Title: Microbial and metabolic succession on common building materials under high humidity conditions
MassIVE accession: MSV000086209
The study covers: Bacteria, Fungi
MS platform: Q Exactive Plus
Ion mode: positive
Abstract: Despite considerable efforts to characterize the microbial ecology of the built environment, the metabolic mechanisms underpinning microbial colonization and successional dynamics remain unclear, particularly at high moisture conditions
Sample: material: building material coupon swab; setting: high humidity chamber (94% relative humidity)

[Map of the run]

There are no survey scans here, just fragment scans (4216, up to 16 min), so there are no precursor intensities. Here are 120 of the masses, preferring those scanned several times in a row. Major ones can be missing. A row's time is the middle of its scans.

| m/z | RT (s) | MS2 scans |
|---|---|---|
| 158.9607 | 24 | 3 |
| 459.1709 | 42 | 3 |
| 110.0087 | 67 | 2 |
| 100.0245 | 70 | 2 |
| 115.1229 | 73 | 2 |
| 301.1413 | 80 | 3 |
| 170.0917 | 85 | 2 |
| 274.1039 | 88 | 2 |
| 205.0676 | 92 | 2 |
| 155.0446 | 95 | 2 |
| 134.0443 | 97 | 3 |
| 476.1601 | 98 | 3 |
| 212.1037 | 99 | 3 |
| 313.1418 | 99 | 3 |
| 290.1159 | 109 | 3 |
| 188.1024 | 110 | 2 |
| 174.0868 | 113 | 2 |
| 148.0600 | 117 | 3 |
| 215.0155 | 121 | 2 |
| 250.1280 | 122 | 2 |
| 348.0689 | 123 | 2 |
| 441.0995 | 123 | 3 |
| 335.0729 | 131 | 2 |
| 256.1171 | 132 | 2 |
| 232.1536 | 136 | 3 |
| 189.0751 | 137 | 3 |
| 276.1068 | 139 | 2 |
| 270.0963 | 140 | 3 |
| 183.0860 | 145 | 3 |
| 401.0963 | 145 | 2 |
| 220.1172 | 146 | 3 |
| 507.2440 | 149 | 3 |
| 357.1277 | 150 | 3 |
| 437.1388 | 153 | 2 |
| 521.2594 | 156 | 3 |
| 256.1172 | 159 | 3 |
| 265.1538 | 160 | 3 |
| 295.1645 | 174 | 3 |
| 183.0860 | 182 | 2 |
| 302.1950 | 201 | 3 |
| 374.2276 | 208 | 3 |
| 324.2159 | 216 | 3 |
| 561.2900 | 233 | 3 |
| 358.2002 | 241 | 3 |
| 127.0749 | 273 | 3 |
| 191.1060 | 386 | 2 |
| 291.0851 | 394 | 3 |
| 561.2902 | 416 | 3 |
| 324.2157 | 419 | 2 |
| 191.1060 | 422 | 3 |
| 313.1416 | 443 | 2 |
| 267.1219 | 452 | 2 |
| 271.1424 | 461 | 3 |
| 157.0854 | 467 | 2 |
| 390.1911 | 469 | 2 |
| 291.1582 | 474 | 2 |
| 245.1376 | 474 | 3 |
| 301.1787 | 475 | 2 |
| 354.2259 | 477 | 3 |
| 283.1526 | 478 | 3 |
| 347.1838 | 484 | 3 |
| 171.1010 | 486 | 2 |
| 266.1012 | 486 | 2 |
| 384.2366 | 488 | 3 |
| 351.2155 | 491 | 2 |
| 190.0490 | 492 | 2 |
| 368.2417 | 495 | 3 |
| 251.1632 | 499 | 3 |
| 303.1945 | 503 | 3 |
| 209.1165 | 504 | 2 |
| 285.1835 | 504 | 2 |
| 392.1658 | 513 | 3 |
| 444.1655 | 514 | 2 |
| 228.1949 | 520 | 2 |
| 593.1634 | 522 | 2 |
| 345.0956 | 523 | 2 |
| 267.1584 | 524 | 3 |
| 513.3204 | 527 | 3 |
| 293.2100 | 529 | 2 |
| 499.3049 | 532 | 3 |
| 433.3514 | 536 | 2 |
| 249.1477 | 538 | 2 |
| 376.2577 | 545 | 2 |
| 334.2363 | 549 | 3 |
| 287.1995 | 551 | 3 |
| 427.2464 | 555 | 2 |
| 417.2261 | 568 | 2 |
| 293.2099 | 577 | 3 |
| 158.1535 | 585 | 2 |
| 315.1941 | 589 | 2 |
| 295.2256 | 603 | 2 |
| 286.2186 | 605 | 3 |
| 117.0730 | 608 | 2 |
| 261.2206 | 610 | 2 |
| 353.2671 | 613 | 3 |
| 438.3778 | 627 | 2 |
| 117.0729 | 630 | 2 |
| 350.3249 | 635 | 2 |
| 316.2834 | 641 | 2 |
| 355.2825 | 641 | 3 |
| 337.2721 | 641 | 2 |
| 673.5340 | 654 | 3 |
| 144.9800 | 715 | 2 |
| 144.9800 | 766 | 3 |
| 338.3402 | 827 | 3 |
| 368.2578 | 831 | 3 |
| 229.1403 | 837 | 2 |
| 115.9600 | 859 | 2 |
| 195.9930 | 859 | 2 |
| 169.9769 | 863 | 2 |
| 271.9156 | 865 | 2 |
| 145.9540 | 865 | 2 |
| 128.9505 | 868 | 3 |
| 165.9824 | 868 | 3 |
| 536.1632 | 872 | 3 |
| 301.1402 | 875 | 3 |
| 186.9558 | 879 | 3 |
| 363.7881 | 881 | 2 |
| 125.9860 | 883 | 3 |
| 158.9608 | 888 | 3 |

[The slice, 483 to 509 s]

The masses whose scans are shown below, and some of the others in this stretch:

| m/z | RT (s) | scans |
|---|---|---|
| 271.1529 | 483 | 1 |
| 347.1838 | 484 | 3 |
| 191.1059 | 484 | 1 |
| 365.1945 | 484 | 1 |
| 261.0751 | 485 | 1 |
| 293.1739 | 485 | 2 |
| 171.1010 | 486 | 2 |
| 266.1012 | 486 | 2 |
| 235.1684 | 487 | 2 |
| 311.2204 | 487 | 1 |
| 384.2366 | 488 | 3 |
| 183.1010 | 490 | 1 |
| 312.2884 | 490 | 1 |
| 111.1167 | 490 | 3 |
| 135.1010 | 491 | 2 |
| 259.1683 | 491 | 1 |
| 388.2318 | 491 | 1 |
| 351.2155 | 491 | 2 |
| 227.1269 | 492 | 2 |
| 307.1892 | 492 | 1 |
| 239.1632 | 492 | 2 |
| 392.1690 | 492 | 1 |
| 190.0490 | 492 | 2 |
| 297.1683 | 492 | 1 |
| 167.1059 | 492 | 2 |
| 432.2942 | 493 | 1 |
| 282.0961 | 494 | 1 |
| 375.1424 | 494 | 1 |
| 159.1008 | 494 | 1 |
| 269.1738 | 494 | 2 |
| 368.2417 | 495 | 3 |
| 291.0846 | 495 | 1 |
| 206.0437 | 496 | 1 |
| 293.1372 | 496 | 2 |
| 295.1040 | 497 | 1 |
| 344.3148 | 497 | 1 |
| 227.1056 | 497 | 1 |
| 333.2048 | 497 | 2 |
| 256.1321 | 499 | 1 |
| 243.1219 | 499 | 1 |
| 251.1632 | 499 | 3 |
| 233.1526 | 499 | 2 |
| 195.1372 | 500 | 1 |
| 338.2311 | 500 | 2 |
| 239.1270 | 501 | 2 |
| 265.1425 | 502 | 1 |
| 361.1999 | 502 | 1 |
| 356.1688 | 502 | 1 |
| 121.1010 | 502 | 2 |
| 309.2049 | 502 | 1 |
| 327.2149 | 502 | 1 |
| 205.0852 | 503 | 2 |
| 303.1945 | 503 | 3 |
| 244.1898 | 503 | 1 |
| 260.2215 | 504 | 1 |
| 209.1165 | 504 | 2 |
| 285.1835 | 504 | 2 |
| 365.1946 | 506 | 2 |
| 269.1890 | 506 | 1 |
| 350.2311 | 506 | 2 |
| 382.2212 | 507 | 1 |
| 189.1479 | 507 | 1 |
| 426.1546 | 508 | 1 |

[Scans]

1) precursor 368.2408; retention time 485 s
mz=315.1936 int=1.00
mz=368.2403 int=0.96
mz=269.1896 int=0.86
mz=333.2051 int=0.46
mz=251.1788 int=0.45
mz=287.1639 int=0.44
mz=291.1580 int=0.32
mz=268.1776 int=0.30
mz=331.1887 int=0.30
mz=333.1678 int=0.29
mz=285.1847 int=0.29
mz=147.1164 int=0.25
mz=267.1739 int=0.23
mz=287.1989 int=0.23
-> C20H34NO5+; most likely C20H30O5 as [M+NH4]+. No structure assigned.
Fragment ions: 147.1164 = C11H15+; 251.1788 = C19H23+; 267.1739 = C19H23O+; 269.1896 = C19H25O+; 285.1847 = C19H25O2+; 287.1639 = C18H23O3+; 291.1580 = C17H23O4+; 333.2051 = C20H29O4+ (H2O + NH3 lost); 368.2403 = C20H34NO5+ precursor

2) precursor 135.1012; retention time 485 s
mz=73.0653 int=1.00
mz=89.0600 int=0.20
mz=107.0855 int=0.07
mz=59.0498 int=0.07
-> Likely 2-(2-Ethoxyethoxy)ethanol, CCOCCOCCO (C6H14O3, [M+H]+). Likely class: Organooxygen compounds.
Candidates for C6H14O3 [M+H]+, with the chance of each: 2-(2-Ethoxyethoxy)ethanol, CCOCCOCCO 0.80; something else 0.20
Fragment ions: 59.0498 = C3H7O+ (C3H8O2 lost); 73.0653 = C4H9O+ (C2H6O2 lost); 89.0600 = C4H9O2+ (C2H6O lost)

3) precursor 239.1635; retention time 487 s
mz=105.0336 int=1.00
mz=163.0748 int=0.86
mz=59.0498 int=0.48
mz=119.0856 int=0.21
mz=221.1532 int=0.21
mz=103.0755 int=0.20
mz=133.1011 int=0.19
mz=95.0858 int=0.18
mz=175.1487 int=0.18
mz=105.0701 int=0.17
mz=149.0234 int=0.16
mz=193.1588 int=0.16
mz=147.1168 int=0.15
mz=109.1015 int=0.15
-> Ion formula C14H23O3+; adduct and structure open.
Fragment ions: 59.0498 = C3H7O+; 95.0858 = C7H11+; 103.0755 = C5H11O2+; 105.0336 = C7H5O+; 105.0701 = C8H9+; 109.1015 = C8H13+; 119.0856 = C9H11+; 133.1011 = C10H13+; 147.1168 = C11H15+ (C3H8O3 lost); 175.1487 = C13H19+ (CH2O2 + H2O lost); 193.1588 = C13H21O+ (CH2O2 lost); 221.1532 = C14H21O2+ (H2O lost)

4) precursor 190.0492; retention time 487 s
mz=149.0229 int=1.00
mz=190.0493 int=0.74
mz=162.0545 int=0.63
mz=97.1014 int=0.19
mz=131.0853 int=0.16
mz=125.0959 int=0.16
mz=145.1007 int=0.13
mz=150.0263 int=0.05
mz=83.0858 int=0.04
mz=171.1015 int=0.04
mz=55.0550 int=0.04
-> Ion formula C10H8NO3+; adduct and structure open. A better scan would help confirm this.
Fragment ions: 149.0229 = C8H5O3+ (C2H3N lost); 162.0545 = C9H8NO2+ (CO lost); 190.0493 = C10H8NO3+ precursor

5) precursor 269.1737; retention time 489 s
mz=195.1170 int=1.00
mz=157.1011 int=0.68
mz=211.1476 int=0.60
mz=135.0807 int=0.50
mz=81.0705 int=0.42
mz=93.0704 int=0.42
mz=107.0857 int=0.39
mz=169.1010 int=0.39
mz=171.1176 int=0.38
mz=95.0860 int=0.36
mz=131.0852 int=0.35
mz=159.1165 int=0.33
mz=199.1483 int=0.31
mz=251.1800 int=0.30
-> C15H25O4+; most likely C15H24O4 as [M+H]+. No structure assigned.
Fragment ions: 81.0705 = C6H9+; 93.0704 = C7H9+; 95.0860 = C7H11+; 107.0857 = C8H11+; 131.0852 = C10H11+; 135.0807 = C9H11O+; 157.1011 = C12H13+; 159.1165 = C12H15+; 169.1010 = C13H13+; 171.1176 = C13H15+

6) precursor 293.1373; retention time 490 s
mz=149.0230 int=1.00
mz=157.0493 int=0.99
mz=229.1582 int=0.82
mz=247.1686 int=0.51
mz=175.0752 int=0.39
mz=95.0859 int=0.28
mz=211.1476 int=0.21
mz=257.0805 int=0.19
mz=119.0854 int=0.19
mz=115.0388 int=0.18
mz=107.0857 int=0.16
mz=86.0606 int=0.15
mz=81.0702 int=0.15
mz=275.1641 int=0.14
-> Ion formula C16H21O5+; adduct and structure open.
Fragment ions: 81.0702 = C6H9+; 95.0859 = C7H11+; 107.0857 = C8H11+; 115.0388 = C5H7O3+; 119.0854 = C9H11+; 149.0230 = C8H5O3+; 157.0493 = C7H9O4+; 175.0752 = C11H11O2+

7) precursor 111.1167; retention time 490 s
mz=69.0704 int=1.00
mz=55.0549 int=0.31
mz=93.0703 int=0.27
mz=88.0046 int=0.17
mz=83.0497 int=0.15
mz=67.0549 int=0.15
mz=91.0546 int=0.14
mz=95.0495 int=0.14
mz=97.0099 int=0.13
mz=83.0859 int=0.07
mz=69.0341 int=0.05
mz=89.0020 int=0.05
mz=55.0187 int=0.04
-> Ion formula C8H15+; adduct and structure open.
Fragment ions: 55.0549 = C4H7+ (C4H8 lost); 67.0549 = C5H7+ (C3H8 lost); 69.0704 = C5H9+ (C3H6 lost); 83.0859 = C6H11+ (C2H4 lost)

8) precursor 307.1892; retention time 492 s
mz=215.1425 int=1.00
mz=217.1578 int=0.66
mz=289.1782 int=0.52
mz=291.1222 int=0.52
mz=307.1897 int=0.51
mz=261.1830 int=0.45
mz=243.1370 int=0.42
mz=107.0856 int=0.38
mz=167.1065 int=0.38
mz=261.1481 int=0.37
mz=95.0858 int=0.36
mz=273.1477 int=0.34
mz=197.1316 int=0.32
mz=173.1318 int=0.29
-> C18H27O4+; most likely C18H26O4 as [M+H]+. No structure assigned.
Fragment ions: 95.0858 = C7H11+; 107.0856 = C8H11+; 167.1065 = C10H15O2+; 173.1318 = C13H17+; 197.1316 = C15H17+; 215.1425 = C15H19O+ (C3H8O3 lost); 217.1578 = C15H21O+ (C3H6O3 lost); 243.1370 = C16H19O2+; 261.1481 = C16H21O3+ (C2H6O lost); 273.1477 = C17H21O3+; 307.1897 = C18H27O4+ precursor

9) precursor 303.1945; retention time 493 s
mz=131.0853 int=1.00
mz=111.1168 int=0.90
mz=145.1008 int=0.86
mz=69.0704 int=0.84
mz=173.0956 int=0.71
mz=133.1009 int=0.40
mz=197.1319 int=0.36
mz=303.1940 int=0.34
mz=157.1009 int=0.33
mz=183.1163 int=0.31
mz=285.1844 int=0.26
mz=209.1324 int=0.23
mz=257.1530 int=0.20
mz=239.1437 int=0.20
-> Ion formula C19H27O3+; adduct and structure open.
Fragment ions: 69.0704 = C5H9+; 111.1168 = C8H15+; 131.0853 = C10H11+; 133.1009 = C10H13+; 145.1008 = C11H13+; 157.1009 = C12H13+; 173.0956 = C12H13O+; 183.1163 = C14H15+; 197.1319 = C15H17+; 209.1324 = C16H17+; 239.1437 = C17H19O+; 257.1530 = C17H21O2+ (C2H6O lost); 285.1844 = C19H25O2+ (H2O lost); 303.1940 = C19H27O3+ precursor

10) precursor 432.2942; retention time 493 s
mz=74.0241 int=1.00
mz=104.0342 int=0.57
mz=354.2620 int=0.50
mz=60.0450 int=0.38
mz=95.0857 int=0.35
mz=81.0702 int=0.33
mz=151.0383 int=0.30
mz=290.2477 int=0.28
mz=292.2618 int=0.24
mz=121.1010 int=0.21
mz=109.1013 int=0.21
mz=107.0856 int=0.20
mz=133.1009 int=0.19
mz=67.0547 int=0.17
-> C22H42NO7+; most likely C22H41NO7 as [M+H]+. No structure assigned.
Candidates for C22H41NO7 [M+H]+, with the chance of each: Sphingofungin C, CCCCCCC(O)CCCCCCC=CC(OC(C)=O)C(O)C(O)C(N)C(=O)O 0.21; 4-acetyloxy-2-amino-3,5,14-trihydroxyicos-6-enoic acid, CCCCCCC(O)CCCCCCC=CC(O)C(OC(C)=O)C(O)C(N)C(=O)O 0.04; something else 0.75
Fragment ions: 60.0450 = C2H6NO+; 67.0547 = C5H7+; 74.0241 = C2H4NO2+; 81.0702 = C6H9+; 95.0857 = C7H11+; 104.0342 = C3H6NO3+; 107.0856 = C8H11+; 109.1013 = C8H13+; 121.1010 = C9H13+; 133.1009 = C10H13+; 151.0383 = C8H7O3+; 290.2477 = C19H32NO+

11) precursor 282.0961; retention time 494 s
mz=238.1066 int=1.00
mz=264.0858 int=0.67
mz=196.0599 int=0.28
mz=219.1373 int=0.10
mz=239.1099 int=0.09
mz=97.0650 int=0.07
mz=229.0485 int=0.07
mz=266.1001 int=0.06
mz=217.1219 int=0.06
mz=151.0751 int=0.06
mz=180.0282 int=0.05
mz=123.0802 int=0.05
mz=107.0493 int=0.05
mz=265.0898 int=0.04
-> C13H16NO6+; most likely C13H15NO6 as [M+H]+. No structure assigned.
Fragment ions: 97.0650 = C6H9O+; 107.0493 = C7H7O+; 123.0802 = C8H11O+; 151.0751 = C9H11O2+; 180.0282 = C8H6NO4+; 196.0599 = C9H10NO4+ (C4H6O2 lost); 229.0485 = C13H9O4+ (2 H2O + NH3 lost); 238.1066 = C12H16NO4+ (CO2 lost); 264.0858 = C13H14NO5+ (H2O lost)

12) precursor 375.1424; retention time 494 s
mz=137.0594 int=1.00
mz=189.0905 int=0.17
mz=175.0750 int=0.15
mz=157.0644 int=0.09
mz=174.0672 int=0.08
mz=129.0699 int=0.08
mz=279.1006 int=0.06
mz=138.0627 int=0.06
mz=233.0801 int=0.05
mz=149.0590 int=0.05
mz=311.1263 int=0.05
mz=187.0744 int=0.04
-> C20H22O7, [M+H]+: Nortrachelogenin or an isomer (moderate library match). COc1cc(CC2COC(=O)C2(O)Cc2ccc(O)c(OC)c2)ccc1O. Compound class: Lignans, neolignans and related compounds / Furanoid lignans.
Fragment ions: 129.0699 = C10H9+; 137.0594 = C8H9O2+; 149.0590 = C9H9O2+; 157.0644 = C11H9O+; 175.0750 = C11H11O2+; 187.0744 = C12H11O2+; 189.0905 = C12H13O2+; 233.0801 = C13H13O4+; 279.1006 = C18H15O3+

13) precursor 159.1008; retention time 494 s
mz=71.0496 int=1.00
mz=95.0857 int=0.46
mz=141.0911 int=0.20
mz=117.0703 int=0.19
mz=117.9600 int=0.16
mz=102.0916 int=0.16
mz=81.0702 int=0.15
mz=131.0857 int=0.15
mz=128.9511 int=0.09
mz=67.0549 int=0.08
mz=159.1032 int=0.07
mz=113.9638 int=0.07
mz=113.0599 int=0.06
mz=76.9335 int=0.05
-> C8H15O3+; most likely C8H14O3 as [M+H]+. No structure assigned.
Fragment ions: 67.0549 = C5H7+ (C3H8O3 lost); 71.0496 = C4H7O+ (C4H8O2 lost); 81.0702 = C6H9+ (C2H6O3 lost); 95.0857 = C7H11+ (CH2O2 + H2O lost); 113.0599 = C6H9O2+ (C2H6O lost); 141.0911 = C8H13O2+ (H2O lost); 159.1032 = C8H15O3+ precursor

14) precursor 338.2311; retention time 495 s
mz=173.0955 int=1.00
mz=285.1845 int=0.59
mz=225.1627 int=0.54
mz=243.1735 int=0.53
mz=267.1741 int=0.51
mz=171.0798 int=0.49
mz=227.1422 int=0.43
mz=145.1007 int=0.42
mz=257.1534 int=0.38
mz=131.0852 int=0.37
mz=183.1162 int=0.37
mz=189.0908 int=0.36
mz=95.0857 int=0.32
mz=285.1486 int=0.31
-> C19H32NO4+; most likely C19H28O4 as [M+NH4]+. No structure assigned.
Fragment ions: 95.0857 = C7H11+; 131.0852 = C10H11+; 145.1007 = C11H13+; 171.0798 = C12H11O+; 173.0955 = C12H13O+; 183.1162 = C14H15+; 225.1627 = C17H21+; 227.1422 = C16H19O+; 243.1735 = C17H23O+; 257.1534 = C17H21O2+; 267.1741 = C19H23O+; 285.1845 = C19H25O2+ (2 H2O + NH3 lost)

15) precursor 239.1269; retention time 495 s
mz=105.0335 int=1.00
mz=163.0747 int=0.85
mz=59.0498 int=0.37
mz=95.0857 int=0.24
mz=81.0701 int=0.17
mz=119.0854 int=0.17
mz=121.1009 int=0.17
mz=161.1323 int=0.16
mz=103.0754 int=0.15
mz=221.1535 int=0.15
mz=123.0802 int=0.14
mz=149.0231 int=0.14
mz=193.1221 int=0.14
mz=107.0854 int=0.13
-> C13H19O4+; most likely C13H18O4 as [M+H]+. No structure assigned.
Fragment ions: 59.0498 = C3H7O+; 81.0701 = C6H9+; 95.0857 = C7H11+; 103.0754 = C5H11O2+; 105.0335 = C7H5O+; 107.0854 = C8H11+; 119.0854 = C9H11+; 121.1009 = C9H13+; 123.0802 = C8H11O+; 161.1323 = C12H17+ (CH2O4 lost); 163.0747 = C10H11O2+ (C3H8O2 lost); 193.1221 = C12H17O2+ (CH2O2 lost)

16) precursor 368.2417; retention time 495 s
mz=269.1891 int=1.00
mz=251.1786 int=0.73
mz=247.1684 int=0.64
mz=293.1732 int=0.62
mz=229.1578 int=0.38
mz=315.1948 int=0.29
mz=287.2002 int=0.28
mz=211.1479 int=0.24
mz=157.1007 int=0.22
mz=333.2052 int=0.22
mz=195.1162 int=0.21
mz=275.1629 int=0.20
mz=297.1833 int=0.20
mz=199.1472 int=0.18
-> C20H34NO5+; most likely C20H30O5 as [M+NH4]+. No structure assigned.
Fragment ions: 157.1007 = C12H13+; 195.1162 = C15H15+; 199.1472 = C15H19+; 247.1684 = C16H23O2+; 251.1786 = C19H23+; 269.1891 = C19H25O+; 287.2002 = C19H27O2+; 315.1948 = C20H27O3+ (2 H2O + NH3 lost); 333.2052 = C20H29O4+ (H2O + NH3 lost)

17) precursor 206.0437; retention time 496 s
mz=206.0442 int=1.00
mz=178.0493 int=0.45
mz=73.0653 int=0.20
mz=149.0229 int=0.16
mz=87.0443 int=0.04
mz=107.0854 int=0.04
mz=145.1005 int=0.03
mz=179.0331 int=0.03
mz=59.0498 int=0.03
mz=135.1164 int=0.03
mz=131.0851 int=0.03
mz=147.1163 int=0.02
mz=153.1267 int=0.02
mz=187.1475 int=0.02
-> [M+H]+ of C10H7NO4; best candidate, uncertain: xanthurenic acid, O=C(O)c1cc(O)c2cccc(O)c2n1.
Candidates for C10H7NO4 [M+H]+, with the chance of each: xanthurenic acid, O=C(O)c1cc(O)c2cccc(O)c2n1 0.58; 4,8-dioxo-1,5-dihydroquinoline-2-carboxylic acid, O=C(O)c1cc(=O)c2c([nH]1)C(=O)C=CC2 0.05; something else 0.37
Fragment ions: 149.0229 = C8H5O3+ (C2H3NO lost); 178.0493 = C9H8NO3+ (CO lost); 179.0331 = C9H7O4+ (HCN lost); 206.0442 = C10H8NO4+ precursor

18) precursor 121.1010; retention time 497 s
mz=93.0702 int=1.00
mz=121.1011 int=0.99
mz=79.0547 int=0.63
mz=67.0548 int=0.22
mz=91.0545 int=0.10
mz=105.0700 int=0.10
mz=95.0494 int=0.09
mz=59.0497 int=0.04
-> Ion formula C9H13+; adduct and structure open.
Fragment ions: 67.0548 = C5H7+ (C4H6 lost); 79.0547 = C6H7+ (C3H6 lost); 91.0545 = C7H7+ (C2H6 lost); 93.0702 = C7H9+ (C2H4 lost); 105.0700 = C8H9+ (CH4 lost); 121.1011 = C9H13+ precursor

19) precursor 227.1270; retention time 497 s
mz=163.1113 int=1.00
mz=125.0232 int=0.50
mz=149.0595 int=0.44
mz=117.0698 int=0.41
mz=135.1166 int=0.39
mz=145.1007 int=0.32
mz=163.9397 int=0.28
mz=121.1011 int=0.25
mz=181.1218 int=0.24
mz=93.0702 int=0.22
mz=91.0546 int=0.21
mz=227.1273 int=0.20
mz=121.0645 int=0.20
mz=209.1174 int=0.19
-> Ion formula C12H19O4+; adduct and structure open.
Fragment ions: 91.0546 = C7H7+; 93.0702 = C7H9+; 117.0698 = C9H9+; 121.0645 = C8H9O+; 121.1011 = C9H13+; 125.0232 = C6H5O3+; 135.1166 = C10H15+ (C2H4O4 lost); 145.1007 = C11H13+; 149.0595 = C9H9O2+; 163.1113 = C11H15O+ (CH2O2 + H2O lost); 181.1218 = C11H17O2+ (CH2O2 lost); 209.1174 = C12H17O3+ (H2O lost); 227.1273 = C12H19O4+ precursor

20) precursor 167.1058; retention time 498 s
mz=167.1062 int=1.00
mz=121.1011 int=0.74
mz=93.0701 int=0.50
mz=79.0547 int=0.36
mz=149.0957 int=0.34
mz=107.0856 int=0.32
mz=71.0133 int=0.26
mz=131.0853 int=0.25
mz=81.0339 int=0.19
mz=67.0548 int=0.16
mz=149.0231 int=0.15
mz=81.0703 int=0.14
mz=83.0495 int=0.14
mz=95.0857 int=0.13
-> Ion formula C10H15O2+; adduct and structure open.
Fragment ions: 67.0548 = C5H7+; 71.0133 = C3H3O2+ (C7H12 lost); 79.0547 = C6H7+ (C4H8O2 lost); 81.0339 = C5H5O+ (C5H10O lost); 81.0703 = C6H9+ (C4H6O2 lost); 83.0495 = C5H7O+ (C5H8O lost); 93.0701 = C7H9+ (C3H6O2 lost); 95.0857 = C7H11+ (C3H4O2 lost); 107.0856 = C8H11+ (C2H4O2 lost); 121.1011 = C9H13+ (CH2O2 lost); 131.0853 = C10H11+ (2 H2O lost); 149.0957 = C10H13O+ (H2O lost); 167.1062 = C10H15O2+ precursor

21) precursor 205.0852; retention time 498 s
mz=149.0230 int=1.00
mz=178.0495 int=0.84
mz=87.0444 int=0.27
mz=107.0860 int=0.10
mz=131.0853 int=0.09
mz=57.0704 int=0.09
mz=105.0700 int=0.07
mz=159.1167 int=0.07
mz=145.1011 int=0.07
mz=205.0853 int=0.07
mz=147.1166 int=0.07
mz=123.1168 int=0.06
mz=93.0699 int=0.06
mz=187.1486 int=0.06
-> Ion formula C12H13O3+; adduct and structure open.
Candidates, with the chance of each: Monobutyl phthalate, CCCCOC(=O)c1ccccc1C(=O)O as [M+H-H2O]+ 0.10; c1ccc2c(c1)C1OC1COCC1OC21 as [M+H]+ 0.05; something else 0.85
Fragment ions: 57.0704 = C4H9+; 87.0444 = C4H7O2+; 93.0699 = C7H9+; 105.0700 = C8H9+; 107.0860 = C8H11+ (C4H2O3 lost); 131.0853 = C10H11+ (C2H2O3 lost); 149.0230 = C8H5O3+ (C4H8 lost); 205.0853 = C12H13O3+ precursor

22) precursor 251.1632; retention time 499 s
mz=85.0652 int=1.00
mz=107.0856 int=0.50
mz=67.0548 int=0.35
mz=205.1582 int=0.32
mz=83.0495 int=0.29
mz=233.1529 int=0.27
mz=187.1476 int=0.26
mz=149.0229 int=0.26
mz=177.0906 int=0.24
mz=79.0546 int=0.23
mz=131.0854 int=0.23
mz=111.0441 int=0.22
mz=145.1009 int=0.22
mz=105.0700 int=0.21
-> Ion formula C15H23O3+; adduct and structure open.
Fragment ions: 67.0548 = C5H7+; 79.0546 = C6H7+; 83.0495 = C5H7O+; 85.0652 = C5H9O+; 105.0700 = C8H9+; 107.0856 = C8H11+; 111.0441 = C6H7O2+; 131.0854 = C10H11+; 145.1009 = C11H13+; 177.0906 = C11H13O2+ (C4H10O lost); 187.1476 = C14H19+ (CH2O2 + H2O lost); 205.1582 = C14H21O+ (CH2O2 lost); 233.1529 = C15H21O2+ (H2O lost)

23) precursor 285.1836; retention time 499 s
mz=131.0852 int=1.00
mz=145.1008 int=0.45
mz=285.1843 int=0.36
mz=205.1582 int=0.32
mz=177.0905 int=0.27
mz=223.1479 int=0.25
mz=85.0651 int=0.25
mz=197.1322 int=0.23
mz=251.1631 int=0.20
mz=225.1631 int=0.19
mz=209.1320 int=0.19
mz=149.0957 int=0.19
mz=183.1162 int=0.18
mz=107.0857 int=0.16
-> Appears at about the same time as scan 14, and together they fit one molecule, C19H28O4, as [M+NH4]+ there and [M+H-2H2O]+ here. So this ion is probably C19H25O2+.
Fragment ions: 85.0651 = C5H9O+; 107.0857 = C8H11+; 131.0852 = C10H11+; 145.1008 = C11H13+; 149.0957 = C10H13O+; 177.0905 = C11H13O2+; 183.1162 = C14H15+; 197.1322 = C15H17+ (C4H8O2 lost); 205.1582 = C14H21O+ (C5H4O lost); 209.1320 = C16H17+ (C3H8O2 lost); 223.1479 = C17H19+ (C2H6O2 lost); 225.1631 = C17H21+ (C2H4O2 lost); 285.1843 = C19H25O2+ precursor

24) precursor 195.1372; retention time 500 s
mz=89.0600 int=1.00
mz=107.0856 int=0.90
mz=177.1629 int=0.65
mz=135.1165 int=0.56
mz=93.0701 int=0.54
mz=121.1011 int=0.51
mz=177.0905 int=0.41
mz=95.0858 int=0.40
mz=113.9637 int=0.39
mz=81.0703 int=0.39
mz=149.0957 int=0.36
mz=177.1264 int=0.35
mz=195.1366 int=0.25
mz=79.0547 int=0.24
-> Ion formula C12H19O2+; adduct and structure open.
Fragment ions: 79.0547 = C6H7+; 81.0703 = C6H9+; 93.0701 = C7H9+; 95.0858 = C7H11+; 107.0856 = C8H11+ (C4H8O2 lost); 121.1011 = C9H13+ (C3H6O2 lost); 135.1165 = C10H15+ (C2H4O2 lost); 149.0957 = C10H13O+ (C2H6O lost); 195.1366 = C12H19O2+ precursor

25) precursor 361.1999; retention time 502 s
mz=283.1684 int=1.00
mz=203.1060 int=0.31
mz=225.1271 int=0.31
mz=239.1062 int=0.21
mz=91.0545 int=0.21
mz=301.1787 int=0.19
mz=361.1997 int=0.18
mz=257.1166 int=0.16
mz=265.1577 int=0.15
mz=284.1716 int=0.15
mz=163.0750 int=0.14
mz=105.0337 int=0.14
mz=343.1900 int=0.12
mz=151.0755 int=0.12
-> Ion formula C21H29O5+; adduct and structure open.
Fragment ions: 91.0545 = C7H7+; 105.0337 = C7H5O+; 151.0755 = C9H11O2+; 163.0750 = C10H11O2+; 203.1060 = C13H15O2+; 225.1271 = C16H17O+; 257.1166 = C16H17O3+; 265.1577 = C19H21O+; 283.1684 = C19H23O2+ (C2H6O3 lost); 301.1787 = C19H25O3+ (C2H4O2 lost); 343.1900 = C21H27O4+ (H2O lost); 361.1997 = C21H29O5+ precursor

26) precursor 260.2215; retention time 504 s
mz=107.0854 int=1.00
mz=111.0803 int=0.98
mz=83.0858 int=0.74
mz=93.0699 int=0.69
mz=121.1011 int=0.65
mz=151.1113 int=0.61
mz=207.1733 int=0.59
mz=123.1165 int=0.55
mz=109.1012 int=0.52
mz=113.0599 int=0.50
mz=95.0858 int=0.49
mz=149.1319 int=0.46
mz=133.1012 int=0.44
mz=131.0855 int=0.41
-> C14H30NO3+; most likely C14H26O3 as [M+NH4]+. No structure assigned.
Fragment ions: 83.0858 = C6H11+; 93.0699 = C7H9+; 95.0858 = C7H11+; 107.0854 = C8H11+; 109.1012 = C8H13+; 111.0803 = C7H11O+; 113.0599 = C6H9O2+; 121.1011 = C9H13+; 123.1165 = C9H15+; 131.0855 = C10H11+; 133.1012 = C10H13+; 149.1319 = C11H17+

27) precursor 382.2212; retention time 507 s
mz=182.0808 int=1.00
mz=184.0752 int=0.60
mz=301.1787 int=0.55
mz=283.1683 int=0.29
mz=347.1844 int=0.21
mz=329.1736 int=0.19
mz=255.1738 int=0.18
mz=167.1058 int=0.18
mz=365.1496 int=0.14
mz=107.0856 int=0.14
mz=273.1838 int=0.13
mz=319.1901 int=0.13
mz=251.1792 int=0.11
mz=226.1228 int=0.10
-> Ranked ion formulas (unconfirmed): C20H32NO6+, score 0.87. The first would be C20H28O6 as [M+NH4]+. If C20H32NO6+: peaks explained: 347.1844 C20H27O5+, 329.1736 C20H25O4+, 319.1901 C19H27O4+, 301.1787 C19H25O3+, 283.1683 C19H23O2+, 273.1838 C18H25O2+, 255.1738 C18H23O+, 251.1792 C19H23+, 184.0752 C12H10NO+, 182.0808 C9H12NO3+, 167.1058 C10H15O2+, 107.0856 C8H11+. Mass differences fit H2O + NH3 to 347.1844.

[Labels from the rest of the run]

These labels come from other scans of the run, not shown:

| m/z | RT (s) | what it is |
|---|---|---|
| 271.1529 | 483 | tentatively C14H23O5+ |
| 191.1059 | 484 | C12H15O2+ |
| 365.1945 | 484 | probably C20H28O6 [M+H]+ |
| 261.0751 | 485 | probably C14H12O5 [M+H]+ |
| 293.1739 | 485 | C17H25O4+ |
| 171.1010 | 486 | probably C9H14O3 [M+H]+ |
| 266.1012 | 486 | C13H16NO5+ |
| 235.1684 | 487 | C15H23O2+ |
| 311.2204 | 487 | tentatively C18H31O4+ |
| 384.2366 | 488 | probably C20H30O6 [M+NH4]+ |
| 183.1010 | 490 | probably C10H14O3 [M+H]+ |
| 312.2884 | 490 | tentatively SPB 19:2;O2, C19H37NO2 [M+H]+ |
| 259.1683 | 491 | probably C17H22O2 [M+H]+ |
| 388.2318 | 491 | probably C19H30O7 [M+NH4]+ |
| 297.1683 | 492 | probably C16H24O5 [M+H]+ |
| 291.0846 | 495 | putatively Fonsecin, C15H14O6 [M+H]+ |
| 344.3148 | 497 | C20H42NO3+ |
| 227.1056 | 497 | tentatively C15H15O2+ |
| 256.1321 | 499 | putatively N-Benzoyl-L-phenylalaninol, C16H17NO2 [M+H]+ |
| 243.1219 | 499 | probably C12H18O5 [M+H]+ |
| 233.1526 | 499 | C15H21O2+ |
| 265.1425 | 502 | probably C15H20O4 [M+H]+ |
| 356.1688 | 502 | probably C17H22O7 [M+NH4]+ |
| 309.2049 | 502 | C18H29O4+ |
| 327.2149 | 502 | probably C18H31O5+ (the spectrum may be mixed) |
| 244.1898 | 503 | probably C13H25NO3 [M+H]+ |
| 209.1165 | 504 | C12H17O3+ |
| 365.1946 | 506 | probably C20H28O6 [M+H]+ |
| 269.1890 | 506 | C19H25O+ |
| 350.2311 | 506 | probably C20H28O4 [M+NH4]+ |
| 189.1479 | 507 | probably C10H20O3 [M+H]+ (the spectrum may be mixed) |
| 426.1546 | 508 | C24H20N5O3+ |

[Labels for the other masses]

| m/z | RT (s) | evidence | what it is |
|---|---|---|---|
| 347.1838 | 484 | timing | probably [M+H-H2O]+ of the molecule that gives 365.1945 (C20H28O6) |
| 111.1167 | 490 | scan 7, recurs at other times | C8H15+ (perhaps background, or a peak's tail) |
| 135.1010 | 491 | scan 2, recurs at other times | likely 2-(2-Ethoxyethoxy)ethanol, C6H14O3 [M+H]+, usually a lab contaminant (perhaps background, or a peak's tail) |
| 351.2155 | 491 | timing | probably [M+H]+ of the molecule that gives 368.2417 (C20H30O5) |
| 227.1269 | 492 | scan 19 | C12H19O4+ |
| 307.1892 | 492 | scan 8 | probably C18H26O4 [M+H]+ |
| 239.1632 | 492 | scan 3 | C14H23O3+ |
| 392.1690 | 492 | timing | probably [M+NH4]+ of the molecule that gives 375.1424 (tentatively Nortrachelogenin or an isomer) |
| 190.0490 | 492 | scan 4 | probably C10H8NO3+ |
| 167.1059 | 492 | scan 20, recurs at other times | C10H15O2+ (perhaps background, or a peak's tail) |
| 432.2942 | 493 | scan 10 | probably C22H41NO7 [M+H]+ |
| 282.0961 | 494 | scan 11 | probably C13H15NO6 [M+H]+ |
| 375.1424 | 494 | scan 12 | tentatively Nortrachelogenin or an isomer, C20H22O7 [M+H]+ |
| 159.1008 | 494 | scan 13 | probably C8H14O3 [M+H]+ |
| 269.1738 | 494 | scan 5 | probably C15H24O4 [M+H]+ |
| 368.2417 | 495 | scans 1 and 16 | probably C20H30O5 [M+NH4]+ |
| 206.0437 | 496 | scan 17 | tentatively xanthurenic acid, C10H7NO4 [M+H]+ |
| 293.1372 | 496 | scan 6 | C16H21O5+ |
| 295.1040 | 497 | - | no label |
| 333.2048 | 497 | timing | probably [M+H-H2O]+ of the molecule that gives 368.2417 (C20H30O5) |
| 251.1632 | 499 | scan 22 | C15H23O3+ |
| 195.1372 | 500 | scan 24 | C12H19O2+ |
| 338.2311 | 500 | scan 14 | probably C19H28O4 [M+NH4]+ |
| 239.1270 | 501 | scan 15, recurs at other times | probably C13H18O4 [M+H]+ (perhaps background, or a peak's tail) |
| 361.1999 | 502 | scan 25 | C21H29O5+ |
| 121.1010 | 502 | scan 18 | C9H13+ |
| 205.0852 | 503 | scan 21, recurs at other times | C12H13O3+ (perhaps background, or a peak's tail) |
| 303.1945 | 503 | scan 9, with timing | probably [M+H-H2O]+ of the molecule that gives 338.2311 (C19H28O4) |
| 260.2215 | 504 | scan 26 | probably C14H26O3 [M+NH4]+ |
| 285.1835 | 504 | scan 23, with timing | probably [M+H-2H2O]+ of the molecule that gives 338.2311 (C19H28O4) |
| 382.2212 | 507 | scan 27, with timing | probably [M+NH4]+ of the molecule that gives 365.1946 (C20H28O6) |

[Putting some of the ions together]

- At 484 s, 2 masses probably come from one molecule, C20H28O6: 365.1945 [M+H]+ and 347.1838 [M+H-H2O]+.
- At 494 s, 2 masses probably come from one molecule, tentatively Nortrachelogenin or an isomer (C20H22O7): 375.1424 [M+H]+ and 392.1690 [M+NH4]+.
- At 495 s, 3 masses probably come from one molecule, C20H30O5: 368.2417 [M+NH4]+, 351.2155 [M+H]+ and 333.2048 [M+H-H2O]+.
- At 500 s, 3 masses probably come from one molecule, C19H28O4: 338.2311 [M+NH4]+, 303.1945 [M+H-H2O]+ and 285.1835 [M+H-2H2O]+.
- At 506 s, 2 masses probably come from one molecule, C20H28O6: 365.1946 [M+H]+ and 382.2212 [M+NH4]+.